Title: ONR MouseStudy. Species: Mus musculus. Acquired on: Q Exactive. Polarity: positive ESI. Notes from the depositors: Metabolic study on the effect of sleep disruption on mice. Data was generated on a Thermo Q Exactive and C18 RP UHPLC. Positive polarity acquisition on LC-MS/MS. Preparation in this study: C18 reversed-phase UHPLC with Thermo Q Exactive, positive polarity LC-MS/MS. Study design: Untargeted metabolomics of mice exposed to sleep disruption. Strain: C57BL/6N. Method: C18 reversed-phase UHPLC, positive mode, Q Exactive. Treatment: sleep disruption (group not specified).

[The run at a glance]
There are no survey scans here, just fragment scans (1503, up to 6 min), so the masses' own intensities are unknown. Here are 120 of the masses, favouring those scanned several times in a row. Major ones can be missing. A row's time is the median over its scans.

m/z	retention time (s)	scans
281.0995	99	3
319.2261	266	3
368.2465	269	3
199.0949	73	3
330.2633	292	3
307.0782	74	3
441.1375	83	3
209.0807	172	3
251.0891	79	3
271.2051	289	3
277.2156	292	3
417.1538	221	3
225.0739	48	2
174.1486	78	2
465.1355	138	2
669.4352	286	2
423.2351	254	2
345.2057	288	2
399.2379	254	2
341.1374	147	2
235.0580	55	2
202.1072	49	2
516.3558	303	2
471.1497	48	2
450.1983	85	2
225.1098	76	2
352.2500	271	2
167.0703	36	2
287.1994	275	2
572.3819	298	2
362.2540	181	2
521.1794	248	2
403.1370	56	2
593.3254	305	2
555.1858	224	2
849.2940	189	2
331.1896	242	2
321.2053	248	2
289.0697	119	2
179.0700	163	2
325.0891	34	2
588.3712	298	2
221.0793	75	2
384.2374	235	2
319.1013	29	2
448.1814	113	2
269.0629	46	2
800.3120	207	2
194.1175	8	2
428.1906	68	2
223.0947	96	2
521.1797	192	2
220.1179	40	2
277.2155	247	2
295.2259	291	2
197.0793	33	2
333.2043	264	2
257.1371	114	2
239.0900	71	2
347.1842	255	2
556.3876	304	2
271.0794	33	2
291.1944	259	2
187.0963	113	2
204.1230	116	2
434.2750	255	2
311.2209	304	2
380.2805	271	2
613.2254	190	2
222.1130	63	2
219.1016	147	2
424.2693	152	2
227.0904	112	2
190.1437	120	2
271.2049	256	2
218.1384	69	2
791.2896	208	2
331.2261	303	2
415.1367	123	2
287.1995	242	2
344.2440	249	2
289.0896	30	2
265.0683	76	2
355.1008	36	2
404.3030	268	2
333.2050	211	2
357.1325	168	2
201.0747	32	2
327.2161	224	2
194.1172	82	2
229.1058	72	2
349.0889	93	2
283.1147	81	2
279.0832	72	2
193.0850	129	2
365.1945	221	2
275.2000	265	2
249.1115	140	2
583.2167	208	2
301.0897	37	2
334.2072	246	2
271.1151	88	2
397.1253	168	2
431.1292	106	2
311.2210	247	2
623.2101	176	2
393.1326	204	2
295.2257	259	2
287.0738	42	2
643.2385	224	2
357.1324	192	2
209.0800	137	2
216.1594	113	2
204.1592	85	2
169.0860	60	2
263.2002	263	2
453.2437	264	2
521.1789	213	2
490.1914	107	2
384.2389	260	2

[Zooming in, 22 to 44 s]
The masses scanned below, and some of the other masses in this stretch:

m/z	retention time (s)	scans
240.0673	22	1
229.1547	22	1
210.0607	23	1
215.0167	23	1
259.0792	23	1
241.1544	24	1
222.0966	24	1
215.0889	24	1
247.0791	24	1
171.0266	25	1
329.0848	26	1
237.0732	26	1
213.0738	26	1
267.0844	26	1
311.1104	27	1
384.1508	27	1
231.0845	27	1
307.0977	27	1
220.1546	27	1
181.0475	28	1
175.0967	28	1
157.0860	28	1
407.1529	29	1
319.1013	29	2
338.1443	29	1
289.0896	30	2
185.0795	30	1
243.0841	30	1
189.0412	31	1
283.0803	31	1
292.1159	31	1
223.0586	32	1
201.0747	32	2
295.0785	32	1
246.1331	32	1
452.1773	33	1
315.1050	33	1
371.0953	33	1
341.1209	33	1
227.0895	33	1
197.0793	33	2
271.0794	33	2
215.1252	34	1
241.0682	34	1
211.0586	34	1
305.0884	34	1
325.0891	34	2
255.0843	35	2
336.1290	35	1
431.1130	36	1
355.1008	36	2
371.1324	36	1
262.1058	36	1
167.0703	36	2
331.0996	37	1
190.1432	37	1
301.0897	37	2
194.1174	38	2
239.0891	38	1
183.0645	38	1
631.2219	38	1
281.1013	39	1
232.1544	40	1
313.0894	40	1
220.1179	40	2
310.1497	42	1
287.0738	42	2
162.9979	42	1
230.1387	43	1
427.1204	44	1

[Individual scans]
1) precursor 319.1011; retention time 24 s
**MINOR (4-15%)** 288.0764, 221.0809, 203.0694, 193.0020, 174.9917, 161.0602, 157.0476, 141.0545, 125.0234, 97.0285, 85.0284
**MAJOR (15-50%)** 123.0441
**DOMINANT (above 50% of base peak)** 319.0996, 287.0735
Losses from the precursor: C6H10O5 to 157.0476. Small ions: 85.0284 C4H5O2+.

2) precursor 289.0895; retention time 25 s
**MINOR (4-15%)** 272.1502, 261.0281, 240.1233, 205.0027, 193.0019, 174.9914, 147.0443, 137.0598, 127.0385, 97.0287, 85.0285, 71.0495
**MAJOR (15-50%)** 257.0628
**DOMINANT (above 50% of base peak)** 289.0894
Losses from the precursor: CH4O to 257.0628, C6H10O5 to 127.0385. Small ions: 97.0287 C5H5O2+, 85.0285 C4H5O2+, 71.0495 C4H7O+.

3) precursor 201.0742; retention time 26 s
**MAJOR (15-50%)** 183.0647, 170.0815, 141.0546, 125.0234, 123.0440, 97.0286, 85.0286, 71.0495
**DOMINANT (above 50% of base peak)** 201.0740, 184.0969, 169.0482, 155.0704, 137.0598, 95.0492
Losses from the precursor: H2O to 183.0647, CH4O to 169.0482, C2H4O2 to 141.0546. Small ions: 85.0286 C4H5O2+, 71.0495 C4H7O+.

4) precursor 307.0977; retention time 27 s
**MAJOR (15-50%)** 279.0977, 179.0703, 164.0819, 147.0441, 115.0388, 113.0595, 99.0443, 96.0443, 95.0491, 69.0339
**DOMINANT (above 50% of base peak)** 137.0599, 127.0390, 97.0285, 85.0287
Ranked ion formulas (unconfirmed): C19H15O4+, score 0.10. Small ions: 115.0388 C5H7O3+, 85.0287 C4H5O2+, 69.0339 C4H5O+.

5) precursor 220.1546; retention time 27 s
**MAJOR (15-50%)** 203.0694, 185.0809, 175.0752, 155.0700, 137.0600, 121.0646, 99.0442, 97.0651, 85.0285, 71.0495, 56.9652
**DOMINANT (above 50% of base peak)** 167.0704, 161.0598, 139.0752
Tentative composition C10H22NO4+. A better scan would help confirm this.

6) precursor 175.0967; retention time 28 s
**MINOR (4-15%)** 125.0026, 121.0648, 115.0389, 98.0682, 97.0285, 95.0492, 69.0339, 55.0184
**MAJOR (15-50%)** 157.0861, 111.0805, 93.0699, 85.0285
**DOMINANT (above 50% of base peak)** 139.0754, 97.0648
Likely formula C8H14O4 ([M+H]+, ion C8H15O4+).
Peaks: 55.0184 = C3H3O+ (C5H12O3 lost); 69.0339 = C4H5O+ (C4H10O3 lost); 85.0285 = C4H5O2+ (C4H10O2 lost); 93.0699 = C7H9+; 95.0492 = C6H7O+; 97.0285 = C5H5O2+; 97.0648 = C6H9O+ (C2H6O3 lost); 111.0805 = C7H11O+ (CH2O2 + H2O lost); 115.0389 = C5H7O3+ (C3H8O lost); 121.0648 = C8H9O+ (3 H2O lost); 139.0754 = C8H11O2+ (2 H2O lost); 157.0861 = C8H13O3+ (H2O lost)

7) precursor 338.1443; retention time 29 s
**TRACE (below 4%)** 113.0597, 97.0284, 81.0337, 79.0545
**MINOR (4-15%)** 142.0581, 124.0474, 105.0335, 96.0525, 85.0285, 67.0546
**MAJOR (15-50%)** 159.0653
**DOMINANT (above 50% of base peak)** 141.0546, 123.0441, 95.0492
Likely formula C13H20O9 ([M+NH4]+, ion C13H24NO9+).
Peaks: 67.0546 = C5H7+; 85.0285 = C4H5O2+; 95.0492 = C6H7O+; 105.0335 = C7H5O+; 123.0441 = C7H7O2+; 141.0546 = C7H9O3+ (C6H15NO6 lost); 159.0653 = C7H11O4+ (C6H13NO5 lost)

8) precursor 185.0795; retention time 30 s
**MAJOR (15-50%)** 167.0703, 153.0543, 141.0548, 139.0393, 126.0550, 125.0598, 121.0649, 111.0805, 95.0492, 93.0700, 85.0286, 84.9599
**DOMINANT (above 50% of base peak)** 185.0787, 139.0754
Losses from the precursor: CH2O2 to 139.0754, C2H4O2 to 125.0598, CH2O2 + H2O to 121.0649, C2H2O3 to 111.0805. Small ions: 139.0393 C7H7O3+, 93.0700 C7H9+, 85.0286 C4H5O2+.

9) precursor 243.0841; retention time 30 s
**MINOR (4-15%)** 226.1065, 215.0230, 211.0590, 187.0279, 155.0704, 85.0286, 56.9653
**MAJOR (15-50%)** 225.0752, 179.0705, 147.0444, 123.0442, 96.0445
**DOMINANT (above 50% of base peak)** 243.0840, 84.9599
Tentative composition C9H16NaO6+. Another ion of the same compound would help confirm this.

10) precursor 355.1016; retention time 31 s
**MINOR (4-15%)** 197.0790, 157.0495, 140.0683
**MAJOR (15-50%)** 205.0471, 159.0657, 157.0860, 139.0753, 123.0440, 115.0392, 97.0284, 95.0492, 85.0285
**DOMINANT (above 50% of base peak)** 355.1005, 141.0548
Tentative composition C16H19O9+.
Peaks: 85.0285 = C4H5O2+; 95.0492 = C6H7O+; 97.0284 = C5H5O2+; 115.0392 = C5H7O3+; 123.0440 = C7H7O2+; 139.0753 = C8H11O2+; 141.0548 = C7H9O3+; 157.0495 = C7H9O4+ (C9H10O5 lost); 157.0860 = C8H13O3+ (C8H6O6 lost); 159.0657 = C7H11O4+ (C9H8O5 lost); 355.1005 = C16H19O9+ (precursor)

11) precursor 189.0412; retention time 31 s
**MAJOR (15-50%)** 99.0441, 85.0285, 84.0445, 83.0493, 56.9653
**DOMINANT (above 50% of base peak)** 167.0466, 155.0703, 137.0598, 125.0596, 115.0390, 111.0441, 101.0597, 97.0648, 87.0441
Small ions: 115.0390 C5H7O3+, 87.0441 C4H7O2+, 85.0285 C4H5O2+, 84.0445 C4H6NO+.

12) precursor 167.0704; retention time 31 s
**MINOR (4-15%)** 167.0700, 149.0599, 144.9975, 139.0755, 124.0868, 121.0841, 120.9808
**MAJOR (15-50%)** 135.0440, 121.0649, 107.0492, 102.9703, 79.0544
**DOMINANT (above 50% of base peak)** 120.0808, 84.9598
Losses from the precursor: H2O to 149.0599, CH4O to 135.0440, CH2O2 to 121.0649, C2H4O2 to 107.0492. Small ions: 79.0544 C6H7+.

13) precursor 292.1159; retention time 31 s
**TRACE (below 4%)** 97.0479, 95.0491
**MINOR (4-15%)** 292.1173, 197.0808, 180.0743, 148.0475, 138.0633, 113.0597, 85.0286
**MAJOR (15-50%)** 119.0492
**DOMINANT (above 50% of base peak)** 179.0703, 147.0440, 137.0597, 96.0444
Tentative composition C15H18NO5+.
Peaks: 85.0286 = C4H5O2+; 96.0444 = C5H6NO+ (C10H12O4 lost); 113.0597 = C6H9O2+ (C9H9NO3 lost); 119.0492 = C8H7O+ (C7H11NO4 lost); 137.0597 = C8H9O2+ (C7H9NO3 lost); 147.0440 = C9H7O2+ (C6H11NO3 lost); 179.0703 = C10H11O3+ (C5H7NO2 lost); 197.0808 = C10H13O4+ (C5H5NO lost); 292.1173 = C15H18NO5+ (precursor)

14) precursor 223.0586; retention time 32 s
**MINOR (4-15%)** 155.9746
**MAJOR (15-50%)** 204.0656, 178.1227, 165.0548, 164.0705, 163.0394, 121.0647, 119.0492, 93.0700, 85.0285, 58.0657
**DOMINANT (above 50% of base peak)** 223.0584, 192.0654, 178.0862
Tentative composition C9H12NaO5+. Another ion of the same compound would help confirm this.

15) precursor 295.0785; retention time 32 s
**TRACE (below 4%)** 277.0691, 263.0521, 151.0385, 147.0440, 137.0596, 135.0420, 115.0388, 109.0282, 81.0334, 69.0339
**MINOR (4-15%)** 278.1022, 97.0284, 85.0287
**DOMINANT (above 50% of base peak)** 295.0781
Losses from the precursor: H2O to 277.0691, CH4O to 263.0521. Small ions: 115.0388 C5H7O3+, 85.0287 C4H5O2+, 69.0339 C4H5O+.

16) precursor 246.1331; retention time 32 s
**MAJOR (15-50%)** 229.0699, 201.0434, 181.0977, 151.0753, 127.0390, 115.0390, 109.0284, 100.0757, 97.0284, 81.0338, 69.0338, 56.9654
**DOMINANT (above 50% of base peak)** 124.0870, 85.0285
Tentative composition C11H20NO5+.
Peaks: 69.0338 = C4H5O+ (C7H15NO4 lost); 81.0338 = C5H5O+ (C6H15NO4 lost); 85.0285 = C4H5O2+ (C7H15NO3 lost); 97.0284 = C5H5O2+ (C6H15NO3 lost); 100.0757 = C5H10NO+ (C6H10O4 lost); 109.0284 = C6H5O2+; 115.0390 = C5H7O3+ (C6H13NO2 lost); 127.0390 = C6H7O3+ (C5H13NO2 lost); 151.0753 = C9H11O2+

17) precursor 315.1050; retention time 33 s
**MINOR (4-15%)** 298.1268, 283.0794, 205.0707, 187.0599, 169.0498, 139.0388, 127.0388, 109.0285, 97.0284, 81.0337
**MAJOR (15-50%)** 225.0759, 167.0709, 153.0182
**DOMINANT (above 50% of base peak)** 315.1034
Tentative composition C12H20NaO8+. A better scan would help confirm this.
Peaks: 81.0337 = C5H5O+; 97.0284 = C5H5O2+; 109.0285 = C6H5O2+; 127.0388 = C6H7O3+ (C6H13NaO5 lost); 139.0388 = C7H7O3+; 153.0182 = C7H5O4+; 167.0709 = C9H11O3+; 169.0498 = C8H9O4+; 187.0599 = C8H11O5+ (C4H9NaO3 lost); 205.0707 = C8H13O6+ (C4H7NaO2 lost); 225.0759 = C11H13O5+; 283.0794 = C11H16NaO7+ (CH4O lost); 315.1034 = C12H20NaO8+ (precursor)

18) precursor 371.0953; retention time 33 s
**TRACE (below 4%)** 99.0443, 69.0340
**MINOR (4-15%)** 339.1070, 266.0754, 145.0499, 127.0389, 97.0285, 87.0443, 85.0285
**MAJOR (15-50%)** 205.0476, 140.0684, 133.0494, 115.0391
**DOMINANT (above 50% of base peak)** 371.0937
Small ions: 115.0391 C5H7O3+, 87.0443 C4H7O2+, 85.0285 C4H5O2+, 69.0340 C4H5O+.

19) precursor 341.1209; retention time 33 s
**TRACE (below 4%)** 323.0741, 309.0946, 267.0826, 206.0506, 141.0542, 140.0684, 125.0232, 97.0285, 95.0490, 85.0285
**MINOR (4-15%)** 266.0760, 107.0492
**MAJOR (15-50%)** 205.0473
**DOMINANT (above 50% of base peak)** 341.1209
Likely formula C14H22O8 ([M+Na]+, ion C14H22NaO8+).
Peaks: 95.0490 = C6H7O+; 97.0285 = C5H5O2+; 107.0492 = C7H7O+; 141.0542 = C7H9O3+; 205.0473 = C9H10NaO4+ (C5H12O4 lost); 266.0760 = C11H15NaO6+•; 309.0946 = C13H18NaO7+ (CH4O lost); 341.1209 = C14H22NaO8+ (precursor)

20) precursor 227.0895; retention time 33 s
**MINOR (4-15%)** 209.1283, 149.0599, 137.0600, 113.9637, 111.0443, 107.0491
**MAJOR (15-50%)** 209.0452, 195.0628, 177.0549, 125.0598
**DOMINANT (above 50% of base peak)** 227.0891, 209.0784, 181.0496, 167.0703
Losses from the precursor: H2O to 209.0784, CH4O to 195.0628.

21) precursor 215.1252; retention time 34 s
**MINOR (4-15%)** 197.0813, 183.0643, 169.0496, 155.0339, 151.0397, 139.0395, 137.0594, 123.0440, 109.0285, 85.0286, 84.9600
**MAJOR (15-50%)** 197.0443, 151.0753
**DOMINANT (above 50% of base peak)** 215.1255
No annotation.

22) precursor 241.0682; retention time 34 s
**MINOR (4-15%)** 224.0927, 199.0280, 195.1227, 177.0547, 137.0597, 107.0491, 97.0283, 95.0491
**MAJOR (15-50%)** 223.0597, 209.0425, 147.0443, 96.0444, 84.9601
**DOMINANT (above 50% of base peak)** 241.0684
Composition C9H14NaO6+; not identified further. Another ion of the same compound would help confirm this.

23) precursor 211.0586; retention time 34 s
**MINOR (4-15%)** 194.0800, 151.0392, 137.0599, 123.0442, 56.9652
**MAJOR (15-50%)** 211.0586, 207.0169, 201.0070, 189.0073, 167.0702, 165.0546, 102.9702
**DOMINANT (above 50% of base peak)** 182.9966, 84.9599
Tentative composition C10H11O5+. The call may need more than this one scan. Some main peaks are unassigned, so the spectrum may be mixed.

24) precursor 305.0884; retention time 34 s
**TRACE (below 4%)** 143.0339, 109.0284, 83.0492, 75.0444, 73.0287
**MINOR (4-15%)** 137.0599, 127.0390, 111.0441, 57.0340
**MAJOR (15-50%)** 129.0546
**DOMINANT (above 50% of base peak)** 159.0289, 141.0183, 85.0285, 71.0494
Likely formula C12H16O9 ([M+H]+, ion C12H17O9+).
Peaks: 57.0340 = C3H5O+; 71.0494 = C4H7O+; 85.0285 = C4H5O2+; 111.0441 = C6H7O2+ (C6H10O7 lost); 127.0390 = C6H7O3+ (C6H10O6 lost); 129.0546 = C6H9O3+ (C6H8O6 lost); 137.0599 = C8H9O2+ (C4H8O7 lost); 141.0183 = C6H5O4+ (C6H12O5 lost); 159.0289 = C6H7O5+ (C6H10O4 lost)

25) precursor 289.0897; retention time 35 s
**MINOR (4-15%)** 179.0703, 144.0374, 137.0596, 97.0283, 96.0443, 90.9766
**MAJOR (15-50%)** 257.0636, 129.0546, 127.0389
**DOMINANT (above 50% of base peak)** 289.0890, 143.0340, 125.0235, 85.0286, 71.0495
Losses from the precursor: CH4O to 257.0636. Small ions: 85.0286 C4H5O2+.

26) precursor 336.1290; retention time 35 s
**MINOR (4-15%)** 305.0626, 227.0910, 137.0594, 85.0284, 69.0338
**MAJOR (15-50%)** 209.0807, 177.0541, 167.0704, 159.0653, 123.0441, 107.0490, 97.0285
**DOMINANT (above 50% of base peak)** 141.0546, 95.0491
Likely formula C13H18O9 ([M+NH4]+, ion C13H22NO9+).
Peaks: 69.0338 = C4H5O+; 85.0284 = C4H5O2+; 95.0491 = C6H7O+; 97.0285 = C5H5O2+; 107.0490 = C7H7O+; 123.0441 = C7H7O2+; 137.0594 = C8H9O2+ (C5H13NO7 lost); 141.0546 = C7H9O3+ (C6H13NO6 lost); 159.0653 = C7H11O4+ (C6H11NO5 lost); 167.0704 = C9H11O3+ (C4H11NO6 lost); 177.0541 = C10H9O3+; 209.0807 = C11H13O4+; 227.0910 = C11H15O5+ (C2H7NO4 lost)

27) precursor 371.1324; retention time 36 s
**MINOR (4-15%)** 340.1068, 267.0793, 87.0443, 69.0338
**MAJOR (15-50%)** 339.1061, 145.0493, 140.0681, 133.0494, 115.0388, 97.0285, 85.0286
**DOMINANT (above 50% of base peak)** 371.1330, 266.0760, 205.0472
Losses from the precursor: CH4O to 339.1061. Small ions: 115.0388 C5H7O3+, 87.0443 C4H7O2+, 85.0286 C4H5O2+.

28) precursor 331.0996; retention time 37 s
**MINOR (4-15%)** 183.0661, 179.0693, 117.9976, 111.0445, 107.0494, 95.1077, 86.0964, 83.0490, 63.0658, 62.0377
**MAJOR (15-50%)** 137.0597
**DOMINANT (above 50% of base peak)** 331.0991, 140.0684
Small ions: 111.0445 C6H7O2+, 86.0964 C5H12N+.

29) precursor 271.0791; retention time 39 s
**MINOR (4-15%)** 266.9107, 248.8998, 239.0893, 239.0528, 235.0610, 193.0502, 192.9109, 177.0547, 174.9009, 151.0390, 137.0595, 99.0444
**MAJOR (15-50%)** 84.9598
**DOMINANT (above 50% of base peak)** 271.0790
Losses from the precursor: CH4O to 239.0528.

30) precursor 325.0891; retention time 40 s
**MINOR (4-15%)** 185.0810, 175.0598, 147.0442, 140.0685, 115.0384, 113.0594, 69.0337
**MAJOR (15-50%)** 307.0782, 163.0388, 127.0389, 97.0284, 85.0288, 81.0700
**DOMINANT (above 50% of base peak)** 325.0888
Tentative composition C11H21N2O5S2+. A better scan would help confirm this.
Peaks: 69.0337 = C4H5O+; 81.0700 = C6H9+; 85.0288 = C4H5O2+; 97.0284 = C5H5O2+; 113.0594 = C6H9O2+; 115.0384 = C5H7O3+; 127.0389 = C6H7O3+ (C5H14N2O2S2 lost); 147.0442 = C9H7O2+; 163.0388 = C9H7O3+; 185.0810 = C9H13O4+ (C2H8N2OS2 lost); 307.0782 = C11H19N2O4S2+ (H2O lost); 325.0888 = C11H21N2O5S2+ (precursor)
Candidates for C11H20N2O5S2 [M+H]+, with the chance of each: CCCCC(=O)NC(CSSCC(N)C(=O)O)C(=O)O (in silico), p=0.12; other, p=0.88

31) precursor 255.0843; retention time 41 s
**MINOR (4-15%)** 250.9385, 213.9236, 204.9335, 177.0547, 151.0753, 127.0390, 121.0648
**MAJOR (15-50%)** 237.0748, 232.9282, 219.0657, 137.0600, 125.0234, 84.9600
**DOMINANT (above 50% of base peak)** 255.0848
Tentative composition C10H16NaO6+. Another ion of the same compound would help confirm this.
Peaks: 121.0648 = C8H9O+; 125.0234 = C6H5O3+; 127.0390 = C6H7O3+ (C4H9NaO3 lost); 137.0600 = C8H9O2+; 151.0753 = C9H11O2+; 177.0547 = C10H9O3+; 237.0748 = C10H14NaO5+ (H2O lost); 255.0848 = C10H16NaO6+ (precursor)

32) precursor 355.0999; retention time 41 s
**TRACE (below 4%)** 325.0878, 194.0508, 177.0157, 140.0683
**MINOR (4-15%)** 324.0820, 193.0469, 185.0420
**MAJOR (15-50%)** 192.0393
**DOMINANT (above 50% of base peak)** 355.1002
Tentatively Leonuriside A, COc1cc(O)cc(OC)c1OC1OC(CO)C(O)C(O)C1O or a related isomer (C14H20O9, [M+Na]+). Likely class: Organooxygen compounds.
Peaks: 185.0420 = C6H10NaO5+ (C8H10O4 lost); 192.0393 = C8H9NaO4+•; 193.0469 = C8H10NaO4+ (C6H10O5 lost); 324.0820 = C13H17NaO8+•; 355.1002 = C14H20NaO9+ (precursor)
Candidates for C14H20O9 [M+Na]+, with the chance of each: Leonuriside A, COc1cc(O)cc(OC)c1OC1OC(CO)C(O)C(O)C1O, p=0.32; Koaburaside, COc1cc(OC2OC(CO)C(O)C(O)C2O)cc(OC)c1O, p=0.16; other, p=0.52

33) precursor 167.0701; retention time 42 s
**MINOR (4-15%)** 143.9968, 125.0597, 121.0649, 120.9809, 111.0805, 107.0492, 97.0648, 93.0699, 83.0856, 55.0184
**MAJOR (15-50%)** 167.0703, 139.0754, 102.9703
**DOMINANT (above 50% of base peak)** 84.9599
Composition C9H11O3+; not identified further. Some main peaks are unassigned, so the spectrum may be mixed.

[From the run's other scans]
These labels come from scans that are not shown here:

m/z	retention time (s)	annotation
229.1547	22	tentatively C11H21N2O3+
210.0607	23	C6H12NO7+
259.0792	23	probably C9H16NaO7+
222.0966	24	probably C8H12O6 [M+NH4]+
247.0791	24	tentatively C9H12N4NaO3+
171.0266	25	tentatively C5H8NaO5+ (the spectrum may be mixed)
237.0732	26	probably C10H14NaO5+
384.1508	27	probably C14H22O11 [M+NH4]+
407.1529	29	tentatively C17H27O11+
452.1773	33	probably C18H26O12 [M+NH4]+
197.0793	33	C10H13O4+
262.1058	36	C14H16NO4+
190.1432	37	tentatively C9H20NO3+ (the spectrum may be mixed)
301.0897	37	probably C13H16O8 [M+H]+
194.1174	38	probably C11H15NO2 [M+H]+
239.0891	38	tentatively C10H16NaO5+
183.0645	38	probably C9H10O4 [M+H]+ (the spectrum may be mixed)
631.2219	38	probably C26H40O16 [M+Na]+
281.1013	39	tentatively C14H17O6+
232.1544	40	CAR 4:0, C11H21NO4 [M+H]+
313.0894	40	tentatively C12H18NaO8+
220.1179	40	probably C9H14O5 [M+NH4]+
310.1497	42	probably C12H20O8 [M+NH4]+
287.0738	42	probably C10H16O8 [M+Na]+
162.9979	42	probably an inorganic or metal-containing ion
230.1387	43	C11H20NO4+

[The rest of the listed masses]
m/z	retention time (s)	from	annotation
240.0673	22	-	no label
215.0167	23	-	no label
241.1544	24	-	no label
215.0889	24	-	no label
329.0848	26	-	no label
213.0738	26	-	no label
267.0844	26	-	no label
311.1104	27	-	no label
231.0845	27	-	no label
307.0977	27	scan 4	no label
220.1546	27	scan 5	tentatively C10H22NO4+
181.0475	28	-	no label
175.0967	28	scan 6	probably C8H14O4 [M+H]+
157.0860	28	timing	probably [M+H-H2O]+ of the molecule that gives 175.0967 (C8H14O4)
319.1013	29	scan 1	no label
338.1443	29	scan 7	probably C13H20O9 [M+NH4]+
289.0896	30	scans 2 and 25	no label
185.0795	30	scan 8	no label
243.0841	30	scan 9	tentatively C9H16NaO6+
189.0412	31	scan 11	no label
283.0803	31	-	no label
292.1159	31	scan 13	tentatively C15H18NO5+
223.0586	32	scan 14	tentatively C9H12NaO5+
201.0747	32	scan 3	no label
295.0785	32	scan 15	no label
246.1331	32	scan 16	tentatively C11H20NO5+
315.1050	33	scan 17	tentatively C12H20NaO8+
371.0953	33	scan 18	no label
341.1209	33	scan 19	probably C14H22O8 [M+Na]+
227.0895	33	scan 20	no label
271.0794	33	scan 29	no label
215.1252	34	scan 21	no label
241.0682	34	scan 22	probably C9H14NaO6+
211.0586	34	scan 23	tentatively C10H11O5+ (the spectrum may be mixed)
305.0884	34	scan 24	probably C12H16O9 [M+H]+
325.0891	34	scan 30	tentatively C11H21N2O5S2+
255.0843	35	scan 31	tentatively C10H16NaO6+
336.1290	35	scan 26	probably C13H18O9 [M+NH4]+
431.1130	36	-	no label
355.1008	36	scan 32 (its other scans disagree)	tentatively Leonuriside A or an isomer, C14H20O9 [M+Na]+
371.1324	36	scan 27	no label
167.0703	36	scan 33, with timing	probably [M+H-2H2O]+ of the molecule that gives 220.1179 (C9H14O5)
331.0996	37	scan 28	no label
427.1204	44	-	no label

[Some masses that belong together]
- At 28 s, 2 masses probably come from one molecule, C8H14O4: 175.0967 [M+H]+ and 157.0860 [M+H-H2O]+.
- At 40 s, 2 masses probably come from one molecule, C9H14O5: 220.1179 [M+NH4]+ and 167.0703 [M+H-2H2O]+.